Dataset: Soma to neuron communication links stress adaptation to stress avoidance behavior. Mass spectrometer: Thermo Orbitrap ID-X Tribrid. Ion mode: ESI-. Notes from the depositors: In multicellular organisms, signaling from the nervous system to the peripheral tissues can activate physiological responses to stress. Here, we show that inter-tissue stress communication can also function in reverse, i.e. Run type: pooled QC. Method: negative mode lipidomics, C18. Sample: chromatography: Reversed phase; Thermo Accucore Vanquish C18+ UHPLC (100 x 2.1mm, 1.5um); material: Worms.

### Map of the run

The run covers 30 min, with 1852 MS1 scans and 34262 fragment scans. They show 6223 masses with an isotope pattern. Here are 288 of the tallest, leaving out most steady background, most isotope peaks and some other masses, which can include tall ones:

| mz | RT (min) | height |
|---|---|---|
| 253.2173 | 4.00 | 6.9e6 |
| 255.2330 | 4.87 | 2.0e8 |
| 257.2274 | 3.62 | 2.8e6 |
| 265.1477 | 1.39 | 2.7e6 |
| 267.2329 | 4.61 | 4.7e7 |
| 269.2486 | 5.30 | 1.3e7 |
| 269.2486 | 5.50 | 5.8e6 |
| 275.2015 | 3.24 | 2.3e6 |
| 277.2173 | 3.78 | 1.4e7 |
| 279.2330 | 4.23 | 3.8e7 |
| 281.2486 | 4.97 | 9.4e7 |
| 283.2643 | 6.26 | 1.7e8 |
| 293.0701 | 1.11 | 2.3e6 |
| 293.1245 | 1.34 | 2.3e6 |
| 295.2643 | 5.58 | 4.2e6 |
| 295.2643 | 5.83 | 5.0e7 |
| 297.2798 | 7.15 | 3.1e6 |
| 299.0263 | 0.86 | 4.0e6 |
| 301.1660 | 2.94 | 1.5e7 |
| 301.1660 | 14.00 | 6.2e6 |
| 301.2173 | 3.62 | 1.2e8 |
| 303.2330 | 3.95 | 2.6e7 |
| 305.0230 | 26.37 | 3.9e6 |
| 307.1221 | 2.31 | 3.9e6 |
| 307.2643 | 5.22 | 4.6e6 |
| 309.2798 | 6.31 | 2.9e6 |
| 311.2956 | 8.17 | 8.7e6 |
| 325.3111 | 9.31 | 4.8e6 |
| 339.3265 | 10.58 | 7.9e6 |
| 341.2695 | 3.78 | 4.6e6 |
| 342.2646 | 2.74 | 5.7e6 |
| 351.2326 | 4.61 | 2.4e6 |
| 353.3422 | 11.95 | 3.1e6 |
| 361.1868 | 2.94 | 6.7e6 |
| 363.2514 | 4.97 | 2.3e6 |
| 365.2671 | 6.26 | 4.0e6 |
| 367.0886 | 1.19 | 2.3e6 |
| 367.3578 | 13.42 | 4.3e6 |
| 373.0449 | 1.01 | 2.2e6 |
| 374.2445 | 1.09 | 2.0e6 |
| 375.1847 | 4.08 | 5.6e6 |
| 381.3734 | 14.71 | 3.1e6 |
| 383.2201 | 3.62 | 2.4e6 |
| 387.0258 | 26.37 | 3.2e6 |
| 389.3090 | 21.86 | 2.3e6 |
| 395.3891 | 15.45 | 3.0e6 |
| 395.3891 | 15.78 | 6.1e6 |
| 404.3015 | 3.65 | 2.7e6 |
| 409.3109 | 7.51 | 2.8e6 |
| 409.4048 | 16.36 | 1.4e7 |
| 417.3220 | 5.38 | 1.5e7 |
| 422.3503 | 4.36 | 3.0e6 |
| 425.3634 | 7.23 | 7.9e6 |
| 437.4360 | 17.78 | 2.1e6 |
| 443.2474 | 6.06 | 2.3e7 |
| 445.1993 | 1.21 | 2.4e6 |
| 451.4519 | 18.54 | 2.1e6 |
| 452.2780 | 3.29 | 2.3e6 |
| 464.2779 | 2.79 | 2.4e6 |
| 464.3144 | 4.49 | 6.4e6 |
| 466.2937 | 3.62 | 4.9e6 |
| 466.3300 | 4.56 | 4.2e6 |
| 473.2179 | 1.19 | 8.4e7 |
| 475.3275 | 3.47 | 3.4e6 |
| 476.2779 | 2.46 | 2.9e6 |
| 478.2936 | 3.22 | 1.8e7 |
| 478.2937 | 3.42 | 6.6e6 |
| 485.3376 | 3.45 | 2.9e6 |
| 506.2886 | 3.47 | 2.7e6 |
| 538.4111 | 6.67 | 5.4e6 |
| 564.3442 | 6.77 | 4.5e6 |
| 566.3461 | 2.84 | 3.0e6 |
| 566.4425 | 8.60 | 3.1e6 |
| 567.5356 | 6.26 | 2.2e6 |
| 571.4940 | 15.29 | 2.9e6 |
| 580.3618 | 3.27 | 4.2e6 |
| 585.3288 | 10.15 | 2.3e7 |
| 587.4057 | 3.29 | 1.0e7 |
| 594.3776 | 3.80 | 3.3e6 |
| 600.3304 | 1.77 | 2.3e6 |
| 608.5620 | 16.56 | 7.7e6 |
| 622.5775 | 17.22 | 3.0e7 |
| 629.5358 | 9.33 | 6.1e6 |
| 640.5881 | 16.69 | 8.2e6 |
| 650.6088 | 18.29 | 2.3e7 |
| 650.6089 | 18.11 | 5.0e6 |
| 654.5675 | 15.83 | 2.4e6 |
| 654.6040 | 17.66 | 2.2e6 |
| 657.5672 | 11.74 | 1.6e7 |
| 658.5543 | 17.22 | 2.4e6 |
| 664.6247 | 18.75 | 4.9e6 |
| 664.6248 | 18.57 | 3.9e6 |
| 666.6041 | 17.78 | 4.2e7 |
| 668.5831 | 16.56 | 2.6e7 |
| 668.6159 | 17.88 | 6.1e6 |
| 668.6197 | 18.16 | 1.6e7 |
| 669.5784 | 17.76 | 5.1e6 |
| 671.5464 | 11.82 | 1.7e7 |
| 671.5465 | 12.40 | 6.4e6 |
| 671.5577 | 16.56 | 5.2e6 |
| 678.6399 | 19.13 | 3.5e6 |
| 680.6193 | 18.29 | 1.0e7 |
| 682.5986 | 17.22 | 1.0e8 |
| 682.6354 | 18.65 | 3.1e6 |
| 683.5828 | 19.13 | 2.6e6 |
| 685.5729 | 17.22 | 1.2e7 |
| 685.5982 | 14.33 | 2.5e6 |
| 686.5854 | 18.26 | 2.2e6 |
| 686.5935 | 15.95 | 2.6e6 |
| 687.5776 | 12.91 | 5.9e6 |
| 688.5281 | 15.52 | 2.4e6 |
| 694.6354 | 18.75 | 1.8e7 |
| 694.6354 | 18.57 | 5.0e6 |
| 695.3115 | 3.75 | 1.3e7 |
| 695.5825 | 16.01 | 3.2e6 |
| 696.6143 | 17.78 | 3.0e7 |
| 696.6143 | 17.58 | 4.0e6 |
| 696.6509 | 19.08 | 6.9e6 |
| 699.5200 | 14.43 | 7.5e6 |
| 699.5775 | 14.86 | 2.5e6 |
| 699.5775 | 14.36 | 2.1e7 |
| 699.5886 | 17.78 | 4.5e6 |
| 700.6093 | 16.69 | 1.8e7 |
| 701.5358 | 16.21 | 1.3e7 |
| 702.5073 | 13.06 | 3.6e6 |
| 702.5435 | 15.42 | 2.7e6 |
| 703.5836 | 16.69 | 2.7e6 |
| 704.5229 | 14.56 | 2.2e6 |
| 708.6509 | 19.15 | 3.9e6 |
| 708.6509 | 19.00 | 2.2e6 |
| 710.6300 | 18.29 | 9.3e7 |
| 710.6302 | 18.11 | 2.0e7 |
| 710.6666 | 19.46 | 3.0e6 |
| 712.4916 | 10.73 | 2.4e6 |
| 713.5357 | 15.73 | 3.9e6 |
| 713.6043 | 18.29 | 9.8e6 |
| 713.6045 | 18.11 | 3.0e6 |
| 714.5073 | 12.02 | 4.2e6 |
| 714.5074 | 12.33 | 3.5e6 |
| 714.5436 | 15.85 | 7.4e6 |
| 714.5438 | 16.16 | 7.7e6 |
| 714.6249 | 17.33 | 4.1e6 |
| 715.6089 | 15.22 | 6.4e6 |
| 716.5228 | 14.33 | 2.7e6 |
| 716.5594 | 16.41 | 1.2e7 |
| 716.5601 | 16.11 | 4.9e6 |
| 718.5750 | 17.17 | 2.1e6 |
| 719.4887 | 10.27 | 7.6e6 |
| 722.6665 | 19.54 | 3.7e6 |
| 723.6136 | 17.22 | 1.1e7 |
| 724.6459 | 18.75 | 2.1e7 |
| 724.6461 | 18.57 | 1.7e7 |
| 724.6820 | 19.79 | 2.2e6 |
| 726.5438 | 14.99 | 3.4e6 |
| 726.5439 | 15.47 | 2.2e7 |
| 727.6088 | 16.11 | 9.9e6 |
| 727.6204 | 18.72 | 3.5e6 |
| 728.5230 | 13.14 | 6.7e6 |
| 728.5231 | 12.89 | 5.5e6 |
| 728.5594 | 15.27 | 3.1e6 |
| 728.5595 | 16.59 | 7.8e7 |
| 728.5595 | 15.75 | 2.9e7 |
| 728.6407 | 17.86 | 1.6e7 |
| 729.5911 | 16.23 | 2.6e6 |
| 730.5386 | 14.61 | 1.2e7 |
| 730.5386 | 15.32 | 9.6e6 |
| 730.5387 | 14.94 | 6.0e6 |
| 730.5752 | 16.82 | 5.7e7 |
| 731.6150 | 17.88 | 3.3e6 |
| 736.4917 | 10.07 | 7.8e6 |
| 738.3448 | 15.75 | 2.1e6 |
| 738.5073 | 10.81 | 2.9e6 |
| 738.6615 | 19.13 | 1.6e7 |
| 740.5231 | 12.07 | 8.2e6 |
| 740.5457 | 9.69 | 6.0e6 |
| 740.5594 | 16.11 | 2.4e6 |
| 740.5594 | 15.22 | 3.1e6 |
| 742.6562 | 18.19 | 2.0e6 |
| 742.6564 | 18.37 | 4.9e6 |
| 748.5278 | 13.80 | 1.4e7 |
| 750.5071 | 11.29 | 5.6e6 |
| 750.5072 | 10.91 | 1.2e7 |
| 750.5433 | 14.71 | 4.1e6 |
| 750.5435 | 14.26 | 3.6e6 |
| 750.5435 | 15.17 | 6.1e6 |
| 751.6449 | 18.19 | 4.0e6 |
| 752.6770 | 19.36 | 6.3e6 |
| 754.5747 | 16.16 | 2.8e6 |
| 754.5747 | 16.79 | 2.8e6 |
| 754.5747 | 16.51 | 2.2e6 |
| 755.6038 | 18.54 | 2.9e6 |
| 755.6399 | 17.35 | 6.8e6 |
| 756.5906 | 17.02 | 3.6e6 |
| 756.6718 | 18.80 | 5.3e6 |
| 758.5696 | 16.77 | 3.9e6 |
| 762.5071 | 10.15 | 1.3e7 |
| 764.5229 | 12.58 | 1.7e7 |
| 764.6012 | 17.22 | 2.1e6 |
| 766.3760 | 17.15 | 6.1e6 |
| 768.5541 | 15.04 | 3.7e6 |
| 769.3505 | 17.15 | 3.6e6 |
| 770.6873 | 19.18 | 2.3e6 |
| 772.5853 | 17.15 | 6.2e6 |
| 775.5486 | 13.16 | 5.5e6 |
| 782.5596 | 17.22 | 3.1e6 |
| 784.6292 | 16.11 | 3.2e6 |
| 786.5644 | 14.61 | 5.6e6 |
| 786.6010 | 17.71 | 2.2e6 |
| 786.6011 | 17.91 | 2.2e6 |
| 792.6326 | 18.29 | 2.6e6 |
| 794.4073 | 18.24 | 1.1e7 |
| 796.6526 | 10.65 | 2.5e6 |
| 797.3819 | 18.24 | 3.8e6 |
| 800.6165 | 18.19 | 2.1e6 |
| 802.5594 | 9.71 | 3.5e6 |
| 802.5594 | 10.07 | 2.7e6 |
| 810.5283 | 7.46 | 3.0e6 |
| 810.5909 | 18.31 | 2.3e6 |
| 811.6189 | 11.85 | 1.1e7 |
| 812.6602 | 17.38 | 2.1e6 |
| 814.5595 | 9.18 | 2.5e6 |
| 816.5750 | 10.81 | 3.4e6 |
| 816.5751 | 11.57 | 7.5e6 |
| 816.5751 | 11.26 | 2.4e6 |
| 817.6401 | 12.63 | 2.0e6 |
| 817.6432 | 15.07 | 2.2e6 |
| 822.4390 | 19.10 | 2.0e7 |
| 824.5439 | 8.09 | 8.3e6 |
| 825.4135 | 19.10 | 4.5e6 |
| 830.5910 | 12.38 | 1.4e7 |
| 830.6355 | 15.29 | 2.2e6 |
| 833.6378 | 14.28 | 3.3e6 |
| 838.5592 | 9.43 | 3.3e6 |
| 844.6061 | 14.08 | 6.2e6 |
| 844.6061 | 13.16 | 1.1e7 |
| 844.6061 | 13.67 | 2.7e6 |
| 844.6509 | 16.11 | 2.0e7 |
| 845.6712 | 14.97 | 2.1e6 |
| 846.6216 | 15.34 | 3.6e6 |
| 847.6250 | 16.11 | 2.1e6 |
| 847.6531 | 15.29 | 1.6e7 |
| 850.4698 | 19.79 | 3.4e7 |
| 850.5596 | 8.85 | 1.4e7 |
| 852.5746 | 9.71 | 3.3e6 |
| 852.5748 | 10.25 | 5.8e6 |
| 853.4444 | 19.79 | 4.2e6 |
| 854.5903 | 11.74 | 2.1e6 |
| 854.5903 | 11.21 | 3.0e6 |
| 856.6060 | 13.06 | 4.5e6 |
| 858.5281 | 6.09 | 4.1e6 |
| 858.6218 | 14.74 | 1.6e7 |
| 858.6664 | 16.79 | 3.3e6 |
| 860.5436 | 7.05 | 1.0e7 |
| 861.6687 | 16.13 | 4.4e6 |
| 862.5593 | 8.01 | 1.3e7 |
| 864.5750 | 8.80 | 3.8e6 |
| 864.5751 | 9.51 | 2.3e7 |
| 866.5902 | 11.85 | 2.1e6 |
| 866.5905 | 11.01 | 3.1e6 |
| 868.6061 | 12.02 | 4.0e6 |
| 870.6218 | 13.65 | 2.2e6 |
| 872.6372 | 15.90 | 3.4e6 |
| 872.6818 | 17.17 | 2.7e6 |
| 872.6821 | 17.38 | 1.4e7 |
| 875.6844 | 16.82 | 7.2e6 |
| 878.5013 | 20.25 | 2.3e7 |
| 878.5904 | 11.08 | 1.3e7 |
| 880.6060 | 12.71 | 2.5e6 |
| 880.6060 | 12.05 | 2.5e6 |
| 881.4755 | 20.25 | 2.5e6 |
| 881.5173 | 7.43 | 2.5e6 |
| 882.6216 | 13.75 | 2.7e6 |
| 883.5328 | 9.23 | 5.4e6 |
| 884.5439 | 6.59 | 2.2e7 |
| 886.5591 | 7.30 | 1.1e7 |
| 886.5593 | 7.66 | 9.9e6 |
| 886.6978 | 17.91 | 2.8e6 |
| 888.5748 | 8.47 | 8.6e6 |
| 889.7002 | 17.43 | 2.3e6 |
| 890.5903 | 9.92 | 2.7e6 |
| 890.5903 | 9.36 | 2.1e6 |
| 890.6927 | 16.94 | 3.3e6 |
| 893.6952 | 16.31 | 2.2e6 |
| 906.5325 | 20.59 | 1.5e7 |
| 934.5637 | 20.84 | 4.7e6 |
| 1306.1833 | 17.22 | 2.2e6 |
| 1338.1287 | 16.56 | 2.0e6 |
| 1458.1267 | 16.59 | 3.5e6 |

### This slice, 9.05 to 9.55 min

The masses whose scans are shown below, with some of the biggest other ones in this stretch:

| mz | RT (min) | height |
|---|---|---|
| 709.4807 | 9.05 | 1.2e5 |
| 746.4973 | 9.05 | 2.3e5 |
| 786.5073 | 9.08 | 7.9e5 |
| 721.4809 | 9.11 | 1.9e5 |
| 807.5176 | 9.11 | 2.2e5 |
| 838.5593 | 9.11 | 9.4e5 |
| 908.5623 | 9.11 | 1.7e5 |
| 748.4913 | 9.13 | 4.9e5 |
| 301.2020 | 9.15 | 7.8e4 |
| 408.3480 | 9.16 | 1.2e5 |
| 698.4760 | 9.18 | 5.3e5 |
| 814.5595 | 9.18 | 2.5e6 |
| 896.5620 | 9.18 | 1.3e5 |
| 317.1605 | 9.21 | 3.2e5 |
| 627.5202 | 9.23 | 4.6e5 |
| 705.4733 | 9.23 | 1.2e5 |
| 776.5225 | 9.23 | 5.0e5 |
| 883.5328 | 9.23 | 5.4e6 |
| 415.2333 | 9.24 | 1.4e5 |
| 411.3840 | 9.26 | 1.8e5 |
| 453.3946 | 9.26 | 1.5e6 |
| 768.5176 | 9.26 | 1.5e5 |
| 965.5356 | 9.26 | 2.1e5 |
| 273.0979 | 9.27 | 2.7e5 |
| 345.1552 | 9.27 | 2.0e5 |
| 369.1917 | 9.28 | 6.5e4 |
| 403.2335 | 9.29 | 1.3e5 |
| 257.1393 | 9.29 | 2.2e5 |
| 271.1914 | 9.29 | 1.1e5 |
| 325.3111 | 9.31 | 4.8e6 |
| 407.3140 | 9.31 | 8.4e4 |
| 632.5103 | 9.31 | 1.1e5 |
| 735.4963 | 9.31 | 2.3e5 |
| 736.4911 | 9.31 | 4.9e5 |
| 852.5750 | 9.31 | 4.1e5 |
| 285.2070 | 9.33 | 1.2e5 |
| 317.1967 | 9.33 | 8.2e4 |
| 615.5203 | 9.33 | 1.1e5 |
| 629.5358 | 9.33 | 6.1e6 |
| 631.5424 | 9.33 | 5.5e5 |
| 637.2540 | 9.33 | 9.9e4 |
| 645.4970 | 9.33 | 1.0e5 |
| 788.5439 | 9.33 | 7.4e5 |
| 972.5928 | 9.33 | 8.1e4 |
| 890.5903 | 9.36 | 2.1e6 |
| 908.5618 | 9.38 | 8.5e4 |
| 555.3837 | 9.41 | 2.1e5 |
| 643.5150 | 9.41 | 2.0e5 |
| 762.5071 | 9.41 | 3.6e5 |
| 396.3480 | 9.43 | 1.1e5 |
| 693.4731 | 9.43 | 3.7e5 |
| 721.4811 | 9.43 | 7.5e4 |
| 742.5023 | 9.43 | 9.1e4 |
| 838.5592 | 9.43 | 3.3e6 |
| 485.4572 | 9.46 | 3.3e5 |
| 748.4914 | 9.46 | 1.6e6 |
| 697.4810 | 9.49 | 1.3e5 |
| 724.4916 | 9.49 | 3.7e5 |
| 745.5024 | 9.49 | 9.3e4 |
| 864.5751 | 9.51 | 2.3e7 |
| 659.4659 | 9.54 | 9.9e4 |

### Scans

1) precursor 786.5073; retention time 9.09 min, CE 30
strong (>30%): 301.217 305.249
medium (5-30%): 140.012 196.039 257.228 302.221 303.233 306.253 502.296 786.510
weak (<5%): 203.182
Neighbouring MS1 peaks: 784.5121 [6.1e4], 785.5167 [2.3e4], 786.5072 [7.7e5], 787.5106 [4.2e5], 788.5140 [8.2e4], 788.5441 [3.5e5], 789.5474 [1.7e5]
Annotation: phosphatidylethanolamine; PE 20:3_20:5; C45H74NO8P; [M-H]-. Chain lengths come from the fragments; sn-positions and double-bond positions are open.
Peaks:
- 140.012 = C2H7NO4P-
- 196.039 = C5H11NO5P-
- 257.228 = C19H29-
- 301.217 = C20H29O2-
- 303.233 = C20H31O2-
- 305.249 = C20H33O2-
- 786.510 = C45H73NO8P- precursor

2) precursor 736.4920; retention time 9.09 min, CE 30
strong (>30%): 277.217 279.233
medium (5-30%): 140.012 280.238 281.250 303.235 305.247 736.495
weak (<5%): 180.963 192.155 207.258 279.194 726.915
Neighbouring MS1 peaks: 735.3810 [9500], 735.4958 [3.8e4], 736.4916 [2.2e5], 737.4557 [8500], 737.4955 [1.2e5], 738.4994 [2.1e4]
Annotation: Level 3: PE 18:2_18:3 | C41H72NO8P | [M-H]-. Double-bond positions are not determined.
Peaks:
- 140.012 = C2H7NO4P-
- 277.217 = C18H29O2-
- 279.233 = C18H31O2-
- 736.495 = C41H71NO8P- precursor

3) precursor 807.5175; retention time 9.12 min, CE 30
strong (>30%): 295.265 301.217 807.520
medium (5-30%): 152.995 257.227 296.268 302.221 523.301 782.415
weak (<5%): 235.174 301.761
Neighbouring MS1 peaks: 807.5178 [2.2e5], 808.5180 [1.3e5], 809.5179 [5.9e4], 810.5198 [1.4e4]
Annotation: Lipid: PG 19:1_20:5 (C45H77O10P, [M-H]-).
Peaks:
- 152.995 = C3H6O5P-
- 257.227 = C19H29-
- 295.265 = C19H35O2-
- 301.217 = C20H29O2-
- 807.520 = C45H76O10P- precursor

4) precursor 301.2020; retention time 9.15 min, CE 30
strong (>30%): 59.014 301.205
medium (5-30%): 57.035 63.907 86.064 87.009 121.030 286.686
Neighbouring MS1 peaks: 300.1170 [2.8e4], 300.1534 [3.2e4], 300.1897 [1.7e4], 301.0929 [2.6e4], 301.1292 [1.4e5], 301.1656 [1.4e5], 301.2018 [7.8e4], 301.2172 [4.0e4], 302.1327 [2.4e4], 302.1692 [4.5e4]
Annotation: Ion formula probably C16H29O5-. (p = 0.76) The spectrum may be mixed.
Peaks:
- 57.035 = C3H5O-
- 59.014 = C2H3O2-
- 87.009 = C3H3O3-
- 121.030 = C7H5O2-
- 301.205 = C16H29O5- precursor

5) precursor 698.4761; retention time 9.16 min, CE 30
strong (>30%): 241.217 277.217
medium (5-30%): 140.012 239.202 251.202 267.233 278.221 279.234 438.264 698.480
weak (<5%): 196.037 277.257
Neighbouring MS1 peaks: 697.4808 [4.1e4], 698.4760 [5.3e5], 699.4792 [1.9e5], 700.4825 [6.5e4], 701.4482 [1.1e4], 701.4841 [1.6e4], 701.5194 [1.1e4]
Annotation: Fragments are those of a phosphatidylethanolamine. Mass fits PE 33:3, C38H70NO8P, as [M-H]-.
Peaks:
- 140.012 = C2H7NO4P-
- 239.202 = C15H27O2-
- 241.217 = C15H29O2-
- 251.202 = C16H27O2-
- 267.233 = C17H31O2-
- 277.217 = C18H29O2-
- 279.234 = C18H31O2-
- 438.264 = C20H41NO7P-
- 698.480 = C38H69NO8P- precursor

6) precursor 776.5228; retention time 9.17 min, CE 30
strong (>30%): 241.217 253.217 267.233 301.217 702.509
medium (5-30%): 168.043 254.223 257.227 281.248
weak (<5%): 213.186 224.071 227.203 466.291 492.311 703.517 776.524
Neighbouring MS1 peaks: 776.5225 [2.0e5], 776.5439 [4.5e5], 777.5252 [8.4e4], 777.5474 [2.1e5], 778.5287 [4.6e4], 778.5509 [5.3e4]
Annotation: C44H75NO8P-; most likely C44H76NO8P as [M-H]-. No structure assigned. (p = 0.95). Class: Glycerophospholipids.
Peaks:
- 168.043 = C4H11NO4P-
- 213.186 = C13H25O2-
- 224.071 = C14H10NO2-
- 227.203 = C14H27O2-
- 241.217 = C15H29O2-
- 253.217 = C16H29O2-
- 257.227 = C19H29-
- 267.233 = C17H31O2-
- 281.248 = C18H33O2-
- 301.217 = C20H29O2-
- 492.311 = C24H47NO7P-
- 776.524 = C44H75NO8P- precursor

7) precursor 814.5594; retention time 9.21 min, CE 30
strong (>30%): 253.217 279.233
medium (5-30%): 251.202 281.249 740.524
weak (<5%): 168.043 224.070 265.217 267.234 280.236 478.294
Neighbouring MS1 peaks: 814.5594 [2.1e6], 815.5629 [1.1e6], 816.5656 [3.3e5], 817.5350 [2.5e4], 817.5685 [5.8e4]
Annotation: Lipid: PC 16:1_18:2 (C42H78NO8P, [M+CH3COO]-). Chain lengths come from the fragments; sn-positions and double-bond positions are open.
Peaks:
- 168.043 = C4H11NO4P-
- 251.202 = C16H27O2-
- 253.217 = C16H29O2-
- 279.233 = C18H31O2-
- 281.249 = C18H33O2-
- 478.294 = C23H45NO7P-
- 740.524 = C41H75NO8P-

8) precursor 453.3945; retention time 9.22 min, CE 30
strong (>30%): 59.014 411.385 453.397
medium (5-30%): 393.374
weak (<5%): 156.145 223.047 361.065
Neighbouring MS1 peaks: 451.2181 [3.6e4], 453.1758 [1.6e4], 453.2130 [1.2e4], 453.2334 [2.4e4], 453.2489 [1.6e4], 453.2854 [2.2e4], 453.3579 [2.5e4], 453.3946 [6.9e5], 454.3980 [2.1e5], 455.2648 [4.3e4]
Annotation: The ion is C28H53O4-. (p = 1.00). Class: Fatty Acyls.
Peaks:
- 59.014 = C2H3O2-
- 393.374 = C26H49O2-
- 411.385 = C26H51O3-
- 453.397 = C28H53O4- precursor

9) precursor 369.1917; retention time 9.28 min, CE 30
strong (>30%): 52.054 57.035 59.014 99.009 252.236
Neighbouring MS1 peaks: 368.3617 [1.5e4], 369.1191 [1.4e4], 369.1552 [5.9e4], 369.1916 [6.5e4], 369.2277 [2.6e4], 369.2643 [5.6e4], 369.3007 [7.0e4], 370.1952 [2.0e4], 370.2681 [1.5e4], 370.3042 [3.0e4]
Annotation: The ion is C19H29O7-. This ion alone may not settle the call. (p = 0.91).
Peaks:
- 57.035 = C3H5O-
- 59.014 = C2H3O2-
- 99.009 = C4H3O3-

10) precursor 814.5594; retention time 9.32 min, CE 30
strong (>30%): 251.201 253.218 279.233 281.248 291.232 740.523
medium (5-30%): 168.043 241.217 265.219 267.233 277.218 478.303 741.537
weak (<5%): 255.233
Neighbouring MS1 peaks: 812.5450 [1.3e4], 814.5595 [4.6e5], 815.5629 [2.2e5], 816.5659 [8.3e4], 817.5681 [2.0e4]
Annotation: PC 34:3, C42H78NO8P, [M+CH3COO]-; phosphatidylcholine by its class-specific fragments. Sum composition; the individual chains are not resolved.
Peaks:
- 168.043 = C4H11NO4P-
- 241.217 = C15H29O2-
- 251.201 = C16H27O2-
- 253.218 = C16H29O2-
- 255.233 = C16H31O2-
- 267.233 = C17H31O2-
- 277.218 = C18H29O2-
- 279.233 = C18H31O2-
- 281.248 = C18H33O2-
- 291.232 = C19H31O2-
- 740.523 = C41H75NO8P-

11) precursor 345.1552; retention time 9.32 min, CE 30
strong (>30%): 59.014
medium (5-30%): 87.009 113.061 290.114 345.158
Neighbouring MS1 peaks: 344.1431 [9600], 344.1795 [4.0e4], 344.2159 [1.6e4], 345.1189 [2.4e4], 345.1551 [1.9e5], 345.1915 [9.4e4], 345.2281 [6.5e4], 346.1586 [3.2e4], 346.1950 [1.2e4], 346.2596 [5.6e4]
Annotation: The ion is C16H25O8-. (p = 0.97).
Peaks:
- 59.014 = C2H3O2-
- 87.009 = C3H3O3-
- 113.061 = C6H9O2-
- 345.158 = C16H25O8- precursor

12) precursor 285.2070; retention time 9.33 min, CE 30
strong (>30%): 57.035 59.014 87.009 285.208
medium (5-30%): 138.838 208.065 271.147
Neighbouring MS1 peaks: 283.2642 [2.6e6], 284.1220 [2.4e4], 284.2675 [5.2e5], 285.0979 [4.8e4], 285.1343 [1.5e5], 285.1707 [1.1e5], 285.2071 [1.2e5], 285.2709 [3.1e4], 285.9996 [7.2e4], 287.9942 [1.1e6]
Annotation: The ion is C16H29O4-. (p = 0.98).
Peaks:
- 57.035 = C3H5O-
- 59.014 = C2H3O2-
- 87.009 = C3H3O3-
- 285.208 = C16H29O4- precursor

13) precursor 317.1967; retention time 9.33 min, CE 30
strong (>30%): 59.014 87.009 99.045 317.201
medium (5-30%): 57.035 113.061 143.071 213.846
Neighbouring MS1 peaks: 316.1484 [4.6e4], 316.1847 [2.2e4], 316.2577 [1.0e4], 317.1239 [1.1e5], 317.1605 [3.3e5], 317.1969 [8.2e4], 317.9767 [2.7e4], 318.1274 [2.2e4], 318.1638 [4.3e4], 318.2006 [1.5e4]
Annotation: The ion is C16H29O6-. (p = 0.98).
Peaks:
- 57.035 = C3H5O-
- 59.014 = C2H3O2-
- 87.009 = C3H3O3-
- 99.045 = C5H7O2-
- 113.061 = C6H9O2-
- 143.071 = C7H11O3-

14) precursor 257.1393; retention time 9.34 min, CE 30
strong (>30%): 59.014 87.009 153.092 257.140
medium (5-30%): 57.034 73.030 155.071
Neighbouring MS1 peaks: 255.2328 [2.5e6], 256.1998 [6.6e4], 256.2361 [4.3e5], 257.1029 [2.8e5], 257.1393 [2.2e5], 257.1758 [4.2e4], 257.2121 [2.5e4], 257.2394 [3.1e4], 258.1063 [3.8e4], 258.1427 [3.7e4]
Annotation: The ion is C13H21O5-. (p = 0.99).
Peaks:
- 57.034 = C3H5O-
- 59.014 = C2H3O2-
- 73.030 = C3H5O2-
- 87.009 = C3H3O3-
- 153.092 = C9H13O2-
- 155.071 = C8H11O3-
- 257.140 = C13H21O5- precursor

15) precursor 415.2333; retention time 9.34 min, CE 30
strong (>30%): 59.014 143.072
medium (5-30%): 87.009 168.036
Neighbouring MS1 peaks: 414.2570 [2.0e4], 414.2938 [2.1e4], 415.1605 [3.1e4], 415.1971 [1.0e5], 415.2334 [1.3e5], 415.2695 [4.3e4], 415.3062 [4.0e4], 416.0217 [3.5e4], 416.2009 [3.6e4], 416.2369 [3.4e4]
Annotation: The ion is C21H35O8-. (p = 0.98).
Peaks:
- 59.014 = C2H3O2-
- 87.009 = C3H3O3-
- 143.072 = C7H11O3-

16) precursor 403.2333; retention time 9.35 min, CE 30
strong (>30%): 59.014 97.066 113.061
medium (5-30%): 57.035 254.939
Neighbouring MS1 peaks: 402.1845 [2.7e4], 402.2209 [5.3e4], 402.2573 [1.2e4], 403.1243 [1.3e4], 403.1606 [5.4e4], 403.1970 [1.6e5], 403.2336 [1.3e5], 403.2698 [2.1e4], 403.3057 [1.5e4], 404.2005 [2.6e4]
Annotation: The ion is C20H35O8-. (p = 0.98).
Peaks:
- 57.035 = C3H5O-
- 59.014 = C2H3O2-
- 97.066 = C6H9O-
- 113.061 = C6H9O2-

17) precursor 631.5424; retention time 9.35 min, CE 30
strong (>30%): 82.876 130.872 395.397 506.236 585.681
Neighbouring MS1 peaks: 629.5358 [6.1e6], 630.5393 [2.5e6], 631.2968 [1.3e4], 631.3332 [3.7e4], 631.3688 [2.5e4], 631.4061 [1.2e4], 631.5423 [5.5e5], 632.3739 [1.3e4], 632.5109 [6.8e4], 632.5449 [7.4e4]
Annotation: Likely inorganic or metal-containing ion. (p = 0.65)

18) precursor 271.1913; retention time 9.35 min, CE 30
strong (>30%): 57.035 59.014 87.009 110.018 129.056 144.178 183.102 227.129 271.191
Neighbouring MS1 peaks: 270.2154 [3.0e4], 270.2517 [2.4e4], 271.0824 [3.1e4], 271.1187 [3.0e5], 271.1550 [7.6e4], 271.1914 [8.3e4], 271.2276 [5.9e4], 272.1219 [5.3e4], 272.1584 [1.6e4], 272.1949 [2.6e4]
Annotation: The ion is C15H27O4-. (p = 0.97).
Peaks:
- 57.035 = C3H5O-
- 59.014 = C2H3O2-
- 87.009 = C3H3O3-
- 129.056 = C6H9O3-
- 183.102 = C10H15O3-
- 227.129 = C12H19O4-
- 271.191 = C15H27O4- precursor

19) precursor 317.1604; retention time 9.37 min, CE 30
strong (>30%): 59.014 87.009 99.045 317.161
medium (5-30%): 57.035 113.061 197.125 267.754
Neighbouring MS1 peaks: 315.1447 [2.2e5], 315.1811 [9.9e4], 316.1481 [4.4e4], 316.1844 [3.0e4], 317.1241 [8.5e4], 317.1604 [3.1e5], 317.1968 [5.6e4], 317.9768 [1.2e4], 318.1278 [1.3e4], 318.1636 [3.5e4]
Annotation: The ion is C15H25O7-. (p = 0.92).
Peaks:
- 57.035 = C3H5O-
- 59.014 = C2H3O2-
- 87.009 = C3H3O3-
- 99.045 = C5H7O2-
- 113.061 = C6H9O2-
- 317.161 = C15H25O7- precursor

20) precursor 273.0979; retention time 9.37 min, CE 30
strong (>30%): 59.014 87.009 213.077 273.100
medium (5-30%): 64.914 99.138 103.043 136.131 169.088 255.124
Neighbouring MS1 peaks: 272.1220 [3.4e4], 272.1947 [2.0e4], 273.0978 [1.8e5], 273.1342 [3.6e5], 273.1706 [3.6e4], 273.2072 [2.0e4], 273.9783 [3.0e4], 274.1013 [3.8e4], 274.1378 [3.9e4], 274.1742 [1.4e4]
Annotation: The ion is C12H17O7-. (p = 0.98).
Peaks:
- 59.014 = C2H3O2-
- 87.009 = C3H3O3-
- 169.088 = C9H13O3-
- 213.077 = C10H13O5-
- 273.100 = C12H17O7- precursor

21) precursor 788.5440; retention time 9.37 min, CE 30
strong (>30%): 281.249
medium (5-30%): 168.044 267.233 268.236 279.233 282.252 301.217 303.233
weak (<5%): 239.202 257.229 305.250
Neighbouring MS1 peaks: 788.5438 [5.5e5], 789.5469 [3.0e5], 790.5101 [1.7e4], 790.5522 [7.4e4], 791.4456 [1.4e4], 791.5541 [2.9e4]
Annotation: C42H79NO10P-; most likely C41H78NO8P as [M+HCOO]-. No structure assigned. (p = 0.82). Class: Glycerophospholipids.
Peaks:
- 168.044 = C4H11NO4P-
- 267.233 = C17H31O2-
- 279.233 = C18H31O2-
- 281.249 = C18H33O2-
- 301.217 = C20H29O2-
- 303.233 = C20H31O2-

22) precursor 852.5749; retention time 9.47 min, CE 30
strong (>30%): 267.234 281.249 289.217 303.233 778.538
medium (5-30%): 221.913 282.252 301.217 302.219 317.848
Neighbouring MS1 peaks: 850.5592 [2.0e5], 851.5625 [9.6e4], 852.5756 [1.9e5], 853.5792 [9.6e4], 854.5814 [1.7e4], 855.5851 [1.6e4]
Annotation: Fragments are those of a phosphatidylcholine. Mass fits PC 37:5, C45H80NO8P, as [M+CH3COO]-. Sum composition; the individual chains are not resolved.
Peaks:
- 267.234 = C17H31O2-
- 281.249 = C18H33O2-
- 289.217 = C19H29O2-
- 301.217 = C20H29O2-
- 303.233 = C20H31O2-
- 778.538 = C44H77NO8P-

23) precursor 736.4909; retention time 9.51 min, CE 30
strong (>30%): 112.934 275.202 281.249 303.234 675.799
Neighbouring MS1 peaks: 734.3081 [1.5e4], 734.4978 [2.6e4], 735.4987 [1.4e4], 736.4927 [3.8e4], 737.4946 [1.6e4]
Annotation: Ion formula probably C41H71NO8P-.

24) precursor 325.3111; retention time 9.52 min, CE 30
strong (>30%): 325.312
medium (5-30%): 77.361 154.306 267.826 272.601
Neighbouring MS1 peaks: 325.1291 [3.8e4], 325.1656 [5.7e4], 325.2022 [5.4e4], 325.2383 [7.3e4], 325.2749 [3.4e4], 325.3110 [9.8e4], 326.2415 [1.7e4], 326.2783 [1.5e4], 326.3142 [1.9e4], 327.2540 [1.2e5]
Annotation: Ion formula probably C21H41O2-. This scan alone may not settle the call. The spectrum may be mixed.

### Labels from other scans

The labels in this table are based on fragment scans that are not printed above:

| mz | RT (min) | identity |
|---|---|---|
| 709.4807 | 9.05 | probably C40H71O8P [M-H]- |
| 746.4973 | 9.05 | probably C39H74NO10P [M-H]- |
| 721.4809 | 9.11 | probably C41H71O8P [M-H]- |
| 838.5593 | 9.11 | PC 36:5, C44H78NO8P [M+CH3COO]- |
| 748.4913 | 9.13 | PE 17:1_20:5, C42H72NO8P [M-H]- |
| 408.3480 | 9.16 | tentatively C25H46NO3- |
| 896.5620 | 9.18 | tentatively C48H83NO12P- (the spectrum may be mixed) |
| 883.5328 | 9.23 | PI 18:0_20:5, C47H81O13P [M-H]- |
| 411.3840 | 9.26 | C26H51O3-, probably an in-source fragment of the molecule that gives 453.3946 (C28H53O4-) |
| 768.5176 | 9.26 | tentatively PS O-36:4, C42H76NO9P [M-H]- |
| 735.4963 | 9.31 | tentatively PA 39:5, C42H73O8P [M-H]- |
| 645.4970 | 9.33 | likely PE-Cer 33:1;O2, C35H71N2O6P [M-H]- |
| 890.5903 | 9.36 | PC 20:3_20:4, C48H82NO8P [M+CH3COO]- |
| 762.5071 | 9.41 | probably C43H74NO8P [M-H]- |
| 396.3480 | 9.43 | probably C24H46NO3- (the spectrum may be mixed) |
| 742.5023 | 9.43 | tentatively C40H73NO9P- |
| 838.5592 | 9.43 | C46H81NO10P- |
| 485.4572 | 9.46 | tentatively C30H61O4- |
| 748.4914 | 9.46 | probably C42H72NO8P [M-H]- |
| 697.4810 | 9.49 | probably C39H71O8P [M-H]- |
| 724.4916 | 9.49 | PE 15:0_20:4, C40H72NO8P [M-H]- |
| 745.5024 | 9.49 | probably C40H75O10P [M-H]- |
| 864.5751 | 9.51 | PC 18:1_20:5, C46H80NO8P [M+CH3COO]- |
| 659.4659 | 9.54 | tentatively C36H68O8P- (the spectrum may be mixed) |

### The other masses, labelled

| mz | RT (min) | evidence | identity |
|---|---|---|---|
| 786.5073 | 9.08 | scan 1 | PE 20:3_20:5, C45H74NO8P [M-H]- |
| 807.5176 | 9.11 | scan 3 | PG 19:1_20:5 or its isomer BMP, C45H77O10P [M-H]- |
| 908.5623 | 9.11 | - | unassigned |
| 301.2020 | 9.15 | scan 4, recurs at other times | tentatively C16H29O5- (the spectrum may be mixed) (perhaps background, or a peak's tail) |
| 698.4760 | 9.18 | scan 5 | PE 33:3, C38H70NO8P [M-H]- |
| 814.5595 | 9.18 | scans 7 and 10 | PC 16:1_18:2, C42H78NO8P [M+CH3COO]- |
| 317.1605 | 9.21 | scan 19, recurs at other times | C15H25O7- (perhaps background, or a peak's tail) |
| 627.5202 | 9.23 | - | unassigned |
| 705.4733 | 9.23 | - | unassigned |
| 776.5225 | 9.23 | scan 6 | probably C44H76NO8P [M-H]- |
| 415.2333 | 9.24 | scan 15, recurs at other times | C21H35O8- (perhaps background, or a peak's tail) |
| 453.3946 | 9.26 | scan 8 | C28H53O4- |
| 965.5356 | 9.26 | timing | probably [M-H+CH3COONa]- of the molecule that gives 883.5328 (PI 18:0_20:5) |
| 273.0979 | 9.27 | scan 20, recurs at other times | C12H17O7- (perhaps background, or a peak's tail) |
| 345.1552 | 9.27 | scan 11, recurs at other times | C16H25O8- (perhaps background, or a peak's tail) |
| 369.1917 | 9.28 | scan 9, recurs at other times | probably C19H29O7- (perhaps background, or a peak's tail) |
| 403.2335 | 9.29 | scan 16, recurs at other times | C20H35O8- (perhaps background, or a peak's tail) |
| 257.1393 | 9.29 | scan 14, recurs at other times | C13H21O5- (perhaps background, or a peak's tail) |
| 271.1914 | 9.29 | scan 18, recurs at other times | C15H27O4- (perhaps background, or a peak's tail) |
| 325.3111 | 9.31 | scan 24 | tentatively C21H41O2- (the spectrum may be mixed) |
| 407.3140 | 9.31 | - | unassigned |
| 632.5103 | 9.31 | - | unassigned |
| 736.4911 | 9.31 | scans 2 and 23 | PE 18:2_18:3, C41H72NO8P [M-H]- |
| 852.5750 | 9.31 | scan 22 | PC 37:5, C45H80NO8P [M+CH3COO]- |
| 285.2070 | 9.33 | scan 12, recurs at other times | C16H29O4- (perhaps background, or a peak's tail) |
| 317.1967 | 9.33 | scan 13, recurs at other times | C16H29O6- (perhaps background, or a peak's tail) |
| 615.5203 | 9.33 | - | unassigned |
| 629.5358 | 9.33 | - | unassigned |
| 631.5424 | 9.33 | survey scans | probably an isotope peak of 629.5358 |
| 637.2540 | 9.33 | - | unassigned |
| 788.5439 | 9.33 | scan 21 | probably C41H78NO8P [M+HCOO]- |
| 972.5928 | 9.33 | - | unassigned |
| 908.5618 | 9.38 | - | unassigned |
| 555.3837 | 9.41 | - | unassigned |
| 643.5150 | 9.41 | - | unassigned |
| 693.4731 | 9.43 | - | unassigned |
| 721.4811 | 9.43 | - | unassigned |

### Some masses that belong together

- At 9.23 min, 2 masses probably come from one molecule, PI 18:0_20:5 (C47H81O13P): 883.5328 [M-H]- and 965.5356 [M-H+CH3COONa]-.